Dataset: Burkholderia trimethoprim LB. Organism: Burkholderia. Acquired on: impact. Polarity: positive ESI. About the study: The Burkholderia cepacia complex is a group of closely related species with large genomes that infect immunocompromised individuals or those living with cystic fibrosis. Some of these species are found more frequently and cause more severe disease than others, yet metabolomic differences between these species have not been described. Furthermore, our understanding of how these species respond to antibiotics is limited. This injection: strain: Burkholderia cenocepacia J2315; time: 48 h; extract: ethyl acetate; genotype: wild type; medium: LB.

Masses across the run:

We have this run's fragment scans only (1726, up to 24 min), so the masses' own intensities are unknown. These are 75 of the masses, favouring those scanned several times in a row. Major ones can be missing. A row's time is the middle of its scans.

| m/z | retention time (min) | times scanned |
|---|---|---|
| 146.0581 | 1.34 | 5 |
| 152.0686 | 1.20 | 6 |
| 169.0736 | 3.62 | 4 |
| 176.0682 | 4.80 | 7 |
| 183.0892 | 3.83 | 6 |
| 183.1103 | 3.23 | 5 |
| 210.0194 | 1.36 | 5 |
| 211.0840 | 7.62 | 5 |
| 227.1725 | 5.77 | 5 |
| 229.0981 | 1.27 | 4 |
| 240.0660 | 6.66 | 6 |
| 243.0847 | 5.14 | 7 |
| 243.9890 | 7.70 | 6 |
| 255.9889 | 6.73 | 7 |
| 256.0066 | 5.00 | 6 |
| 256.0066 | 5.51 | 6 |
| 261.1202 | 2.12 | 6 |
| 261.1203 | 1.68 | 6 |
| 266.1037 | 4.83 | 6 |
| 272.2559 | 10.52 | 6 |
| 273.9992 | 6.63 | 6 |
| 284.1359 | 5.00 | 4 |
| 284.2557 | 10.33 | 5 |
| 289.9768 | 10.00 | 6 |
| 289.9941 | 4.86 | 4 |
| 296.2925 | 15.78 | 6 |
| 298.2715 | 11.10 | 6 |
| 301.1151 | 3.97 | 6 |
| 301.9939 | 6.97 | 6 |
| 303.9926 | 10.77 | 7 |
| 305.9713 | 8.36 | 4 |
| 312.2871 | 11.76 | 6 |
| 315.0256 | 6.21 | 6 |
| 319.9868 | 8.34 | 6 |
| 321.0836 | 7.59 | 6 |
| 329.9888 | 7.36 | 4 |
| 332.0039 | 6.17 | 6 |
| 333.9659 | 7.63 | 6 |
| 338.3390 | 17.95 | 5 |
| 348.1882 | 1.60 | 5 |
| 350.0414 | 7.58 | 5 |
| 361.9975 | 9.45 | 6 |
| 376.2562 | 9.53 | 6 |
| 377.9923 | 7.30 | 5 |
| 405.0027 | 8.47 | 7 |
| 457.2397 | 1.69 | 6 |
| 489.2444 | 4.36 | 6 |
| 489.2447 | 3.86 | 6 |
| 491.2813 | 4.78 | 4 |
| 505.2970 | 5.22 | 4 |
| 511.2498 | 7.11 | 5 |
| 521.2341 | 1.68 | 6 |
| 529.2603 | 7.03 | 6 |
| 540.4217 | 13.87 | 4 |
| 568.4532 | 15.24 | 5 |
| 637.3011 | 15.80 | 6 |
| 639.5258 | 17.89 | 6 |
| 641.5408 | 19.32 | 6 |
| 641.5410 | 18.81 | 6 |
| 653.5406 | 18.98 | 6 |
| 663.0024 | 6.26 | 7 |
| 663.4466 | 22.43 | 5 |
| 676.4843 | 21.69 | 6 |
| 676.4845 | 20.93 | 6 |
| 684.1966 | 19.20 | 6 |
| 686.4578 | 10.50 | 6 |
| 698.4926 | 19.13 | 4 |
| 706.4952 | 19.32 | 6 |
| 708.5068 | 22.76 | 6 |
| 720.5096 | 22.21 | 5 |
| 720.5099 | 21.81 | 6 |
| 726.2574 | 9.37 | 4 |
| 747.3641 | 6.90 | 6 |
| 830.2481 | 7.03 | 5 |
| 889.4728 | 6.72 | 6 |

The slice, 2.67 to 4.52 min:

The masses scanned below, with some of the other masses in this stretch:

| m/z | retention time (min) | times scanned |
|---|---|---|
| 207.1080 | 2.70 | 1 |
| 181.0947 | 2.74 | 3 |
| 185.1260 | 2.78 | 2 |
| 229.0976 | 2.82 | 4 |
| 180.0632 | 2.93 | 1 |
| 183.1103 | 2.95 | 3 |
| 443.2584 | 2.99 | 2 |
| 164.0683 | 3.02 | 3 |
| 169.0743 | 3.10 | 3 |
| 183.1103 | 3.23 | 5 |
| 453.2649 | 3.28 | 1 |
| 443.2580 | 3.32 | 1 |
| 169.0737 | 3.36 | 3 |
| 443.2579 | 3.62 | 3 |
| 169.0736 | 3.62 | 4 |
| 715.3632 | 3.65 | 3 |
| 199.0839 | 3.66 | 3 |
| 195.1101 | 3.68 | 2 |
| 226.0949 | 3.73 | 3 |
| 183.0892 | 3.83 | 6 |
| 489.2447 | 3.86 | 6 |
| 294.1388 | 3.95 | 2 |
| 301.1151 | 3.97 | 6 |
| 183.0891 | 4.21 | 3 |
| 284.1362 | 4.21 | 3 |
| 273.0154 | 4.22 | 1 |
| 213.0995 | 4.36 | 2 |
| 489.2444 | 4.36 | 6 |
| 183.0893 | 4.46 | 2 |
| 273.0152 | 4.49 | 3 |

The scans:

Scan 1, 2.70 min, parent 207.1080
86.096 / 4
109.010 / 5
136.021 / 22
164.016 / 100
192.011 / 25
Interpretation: Tentative composition C9H16N2NaO2+. Another ion of the same compound would help confirm this. Much of the strong signal is not assigned to this ion.

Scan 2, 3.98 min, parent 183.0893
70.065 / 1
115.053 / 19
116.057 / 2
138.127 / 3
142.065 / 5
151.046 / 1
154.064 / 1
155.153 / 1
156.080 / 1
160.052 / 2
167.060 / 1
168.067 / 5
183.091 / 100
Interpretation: [M+H]+ of C12H10N2: Harman, Cc1nccc2c1[nH]c1ccccc12. Confidence 0.90. Class: Harmala alkaloids.
Annotated peaks: 183.091 precursor; 168.067 C11H8N2+•; 167.060 C11H7N2+ loss of CH4; 156.080 C11H10N+ loss of HCN; 154.064 C11H8N+ loss of CH3N; 142.065 C10H8N+ loss of C2H3N; 115.053 C9H7+ loss of C3H4N2
Candidates for C12H10N2 [M+H]+, with the chance of each: Harman, Cc1nccc2c1[nH]c1ccccc12 90%; not listed 10%

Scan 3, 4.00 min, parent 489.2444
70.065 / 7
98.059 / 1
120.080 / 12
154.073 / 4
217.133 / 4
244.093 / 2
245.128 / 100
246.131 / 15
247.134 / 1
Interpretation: Composition C28H33N4O4+; not identified further. Confidence 1.00.
Annotated peaks: 245.128 C14H17N2O2+; 120.080 C8H10N+; 70.065 C4H8N+

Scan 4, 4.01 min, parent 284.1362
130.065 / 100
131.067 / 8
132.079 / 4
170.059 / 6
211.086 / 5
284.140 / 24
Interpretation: [M+H]+ of C16H17N3O2: cyclo(L-Trp-L-Pro), O=C1NC(Cc2c[nH]c3ccccc23)C(=O)N2CCCC12, or an isomer much like it. Confidence 0.98.
Annotated peaks: 284.140 precursor; 211.086 C13H11N2O+ loss of C3H7NO; 170.059 C11H8NO+; 130.065 C9H8N+

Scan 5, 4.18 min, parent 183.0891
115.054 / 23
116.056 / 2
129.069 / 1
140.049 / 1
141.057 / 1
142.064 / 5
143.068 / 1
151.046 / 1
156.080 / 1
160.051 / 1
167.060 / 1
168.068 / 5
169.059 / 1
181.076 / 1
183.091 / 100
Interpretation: [M+H]+ of C12H10N2: Harman, Cc1nccc2c1[nH]c1ccccc12. Confidence 0.93.
Annotated peaks: 183.091 precursor; 168.068 C11H8N2+•; 167.060 C11H7N2+ loss of CH4; 142.064 C10H8N+ loss of C2H3N; 115.054 C9H7+ loss of C3H4N2
Candidates for C12H10N2 [M+H]+, with the chance of each: Harman, Cc1nccc2c1[nH]c1ccccc12 93%; not listed 7%

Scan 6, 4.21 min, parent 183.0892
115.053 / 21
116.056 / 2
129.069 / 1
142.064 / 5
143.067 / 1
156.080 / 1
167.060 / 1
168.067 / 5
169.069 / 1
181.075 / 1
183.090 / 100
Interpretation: [M+H]+ of C12H10N2: Harman, Cc1nccc2c1[nH]c1ccccc12. Confidence 0.93. Class: Harmala alkaloids.
Annotated peaks: 183.090 precursor; 168.067 C11H8N2+•; 167.060 C11H7N2+ loss of CH4; 142.064 C10H8N+ loss of C2H3N; 115.053 C9H7+ loss of C3H4N2
Candidates for C12H10N2 [M+H]+, with the chance of each: Harman, Cc1nccc2c1[nH]c1ccccc12 93%; not listed 7%

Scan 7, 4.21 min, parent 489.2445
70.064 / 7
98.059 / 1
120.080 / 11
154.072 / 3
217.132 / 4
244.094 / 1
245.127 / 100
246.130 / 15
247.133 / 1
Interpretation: Composition C28H33N4O4+; not identified further. Confidence 1.00.
Annotated peaks: 245.127 C14H17N2O2+; 120.080 C8H10N+; 70.064 C4H8N+

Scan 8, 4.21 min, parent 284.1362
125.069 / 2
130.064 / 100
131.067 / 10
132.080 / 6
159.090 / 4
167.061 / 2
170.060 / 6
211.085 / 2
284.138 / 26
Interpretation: [M+H]+ of C16H17N3O2: cyclo(L-Trp-L-Pro), O=C1NC(Cc2c[nH]c3ccccc23)C(=O)N2CCCC12, or an isomer much like it. Confidence 0.98. Class: Carboxylic acids and derivatives.
Annotated peaks: 284.138 precursor; 170.060 C11H8NO+; 132.080 C9H10N+; 130.064 C9H8N+

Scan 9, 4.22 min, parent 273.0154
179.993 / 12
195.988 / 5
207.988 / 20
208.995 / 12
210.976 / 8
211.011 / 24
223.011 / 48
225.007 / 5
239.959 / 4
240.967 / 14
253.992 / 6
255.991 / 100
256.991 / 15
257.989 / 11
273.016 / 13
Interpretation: Best formula C9H8N2O6S as [M+H]+; not identified further.
Annotated peaks: 273.016 precursor; 255.991 C9H6NO6S+ loss of NH3; 223.011 C9H5NO6+•; 211.011 C8H5NO6+•

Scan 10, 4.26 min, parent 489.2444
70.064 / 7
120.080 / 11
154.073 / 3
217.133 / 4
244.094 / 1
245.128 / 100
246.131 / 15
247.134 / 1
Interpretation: Composition C28H33N4O4+; not identified further. Confidence 1.00. Class: Carboxylic acids and derivatives.
Annotated peaks: 245.128 C14H17N2O2+; 217.133 C13H17N2O+; 120.080 C8H10N+; 70.064 C4H8N+

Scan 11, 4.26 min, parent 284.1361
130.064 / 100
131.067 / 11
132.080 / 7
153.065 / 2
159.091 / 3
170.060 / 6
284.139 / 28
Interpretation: [M+H]+ of C16H17N3O2: cyclo(L-Trp-L-Pro), O=C1NC(Cc2c[nH]c3ccccc23)C(=O)N2CCCC12, or an isomer much like it. Confidence 0.98. Class: Carboxylic acids and derivatives.
Annotated peaks: 284.139 precursor; 170.060 C11H8NO+; 132.080 C9H10N+; 130.064 C9H8N+

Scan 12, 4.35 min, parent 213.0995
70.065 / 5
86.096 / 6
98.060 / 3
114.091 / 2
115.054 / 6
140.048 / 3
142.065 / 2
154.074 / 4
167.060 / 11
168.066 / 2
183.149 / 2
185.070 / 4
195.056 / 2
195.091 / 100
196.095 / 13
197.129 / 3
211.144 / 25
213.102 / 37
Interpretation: Likely formula C13H12N2O ([M+H]+, ion C13H13N2O+). Confidence 1.00.
Annotated peaks: 213.102 precursor; 195.091 C13H11N2+ loss of H2O; 167.060 C11H7N2+ loss of C2H6O; 115.054 C9H7+ loss of C4H6N2O; 70.065 C4H8N+
Candidates for C13H12N2O [M+H]+, with the chance of each: Cordysinin C, CC(O)c1nccc2c1[nH]c1ccccc12 24%; 2-(9H-beta-Carbolin-1-yl)ethanol, OCCc1nccc2c1[nH]c1ccccc12 17%; 2-(1H-perimidin-2-yl)ethanol, OCCC1=Nc2cccc3cccc(c23)N1 6%; 1-(1H-perimidin-2-yl)ethanol, CC(O)C1=Nc2cccc3cccc(c23)N1 5%; not listed 48%

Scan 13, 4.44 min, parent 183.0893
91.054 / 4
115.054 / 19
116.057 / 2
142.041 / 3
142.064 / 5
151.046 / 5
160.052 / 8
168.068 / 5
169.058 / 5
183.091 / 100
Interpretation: [M+H]+ of C12H10N2: Harman, Cc1nccc2c1[nH]c1ccccc12. Confidence 0.92.
Annotated peaks: 183.091 precursor; 168.068 C11H8N2+•; 142.064 C10H8N+ loss of C2H3N; 115.054 C9H7+ loss of C3H4N2; 91.054 C7H7+ loss of C5H4N2
Candidates for C12H10N2 [M+H]+, with the chance of each: Harman, Cc1nccc2c1[nH]c1ccccc12 92%; not listed 8%

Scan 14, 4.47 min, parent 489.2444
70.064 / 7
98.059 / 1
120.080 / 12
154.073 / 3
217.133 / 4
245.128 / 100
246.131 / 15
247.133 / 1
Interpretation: Composition C28H33N4O4+; not identified further. Confidence 1.00. Class: Carboxylic acids and derivatives.
Annotated peaks: 245.128 C14H17N2O2+; 120.080 C8H10N+; 70.064 C4H8N+

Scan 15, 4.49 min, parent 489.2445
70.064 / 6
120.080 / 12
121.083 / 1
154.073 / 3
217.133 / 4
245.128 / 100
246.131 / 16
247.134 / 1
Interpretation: Composition C28H33N4O4+; not identified further. Confidence 1.00. Class: Carboxylic acids and derivatives.
Annotated peaks: 245.128 C14H17N2O2+; 120.080 C8H10N+; 70.064 C4H8N+

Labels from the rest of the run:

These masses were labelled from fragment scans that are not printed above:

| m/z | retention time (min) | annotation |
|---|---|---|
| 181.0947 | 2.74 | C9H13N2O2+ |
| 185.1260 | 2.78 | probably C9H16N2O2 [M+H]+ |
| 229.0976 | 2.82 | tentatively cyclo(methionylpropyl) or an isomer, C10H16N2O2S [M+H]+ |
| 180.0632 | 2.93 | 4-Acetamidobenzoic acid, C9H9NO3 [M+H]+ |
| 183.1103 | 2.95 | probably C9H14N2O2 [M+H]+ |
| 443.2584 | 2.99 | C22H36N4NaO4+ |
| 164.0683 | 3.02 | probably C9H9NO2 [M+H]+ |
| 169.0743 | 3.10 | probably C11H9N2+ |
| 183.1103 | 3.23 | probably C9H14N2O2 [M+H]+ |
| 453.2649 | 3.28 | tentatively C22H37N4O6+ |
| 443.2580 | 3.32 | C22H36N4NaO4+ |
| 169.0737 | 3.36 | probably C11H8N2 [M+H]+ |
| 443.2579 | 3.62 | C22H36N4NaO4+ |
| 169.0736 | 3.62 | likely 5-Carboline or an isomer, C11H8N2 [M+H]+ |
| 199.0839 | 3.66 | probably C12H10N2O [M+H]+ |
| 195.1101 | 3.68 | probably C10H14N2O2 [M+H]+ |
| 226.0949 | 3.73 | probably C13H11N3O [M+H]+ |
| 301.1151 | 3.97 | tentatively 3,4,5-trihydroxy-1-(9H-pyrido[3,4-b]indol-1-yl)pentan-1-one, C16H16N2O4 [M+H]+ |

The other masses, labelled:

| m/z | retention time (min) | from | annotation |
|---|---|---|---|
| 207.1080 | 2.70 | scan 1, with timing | probably [M+Na]+ of the molecule that gives 185.1260 (C9H16N2O2) |
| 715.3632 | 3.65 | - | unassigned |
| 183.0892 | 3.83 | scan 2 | Harman, C12H10N2 [M+H]+ |
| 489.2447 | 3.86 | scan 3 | C28H33N4O4+ |
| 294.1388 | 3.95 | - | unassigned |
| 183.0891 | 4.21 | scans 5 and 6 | Harman, C12H10N2 [M+H]+ |
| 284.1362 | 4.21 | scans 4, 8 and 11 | cyclo(L-Trp-L-Pro) or an isomer, C16H17N3O2 [M+H]+ |
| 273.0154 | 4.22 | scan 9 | probably C9H8N2O6S [M+H]+ |
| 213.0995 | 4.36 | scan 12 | probably C13H12N2O [M+H]+ |
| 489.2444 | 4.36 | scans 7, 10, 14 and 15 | C28H33N4O4+ |
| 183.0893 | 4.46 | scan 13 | Harman, C12H10N2 [M+H]+ |
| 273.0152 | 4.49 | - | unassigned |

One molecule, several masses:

- At 2.78 min, 2 masses probably come from one molecule, C9H16N2O2: 185.1260 [M+H]+ and 207.1080 [M+Na]+.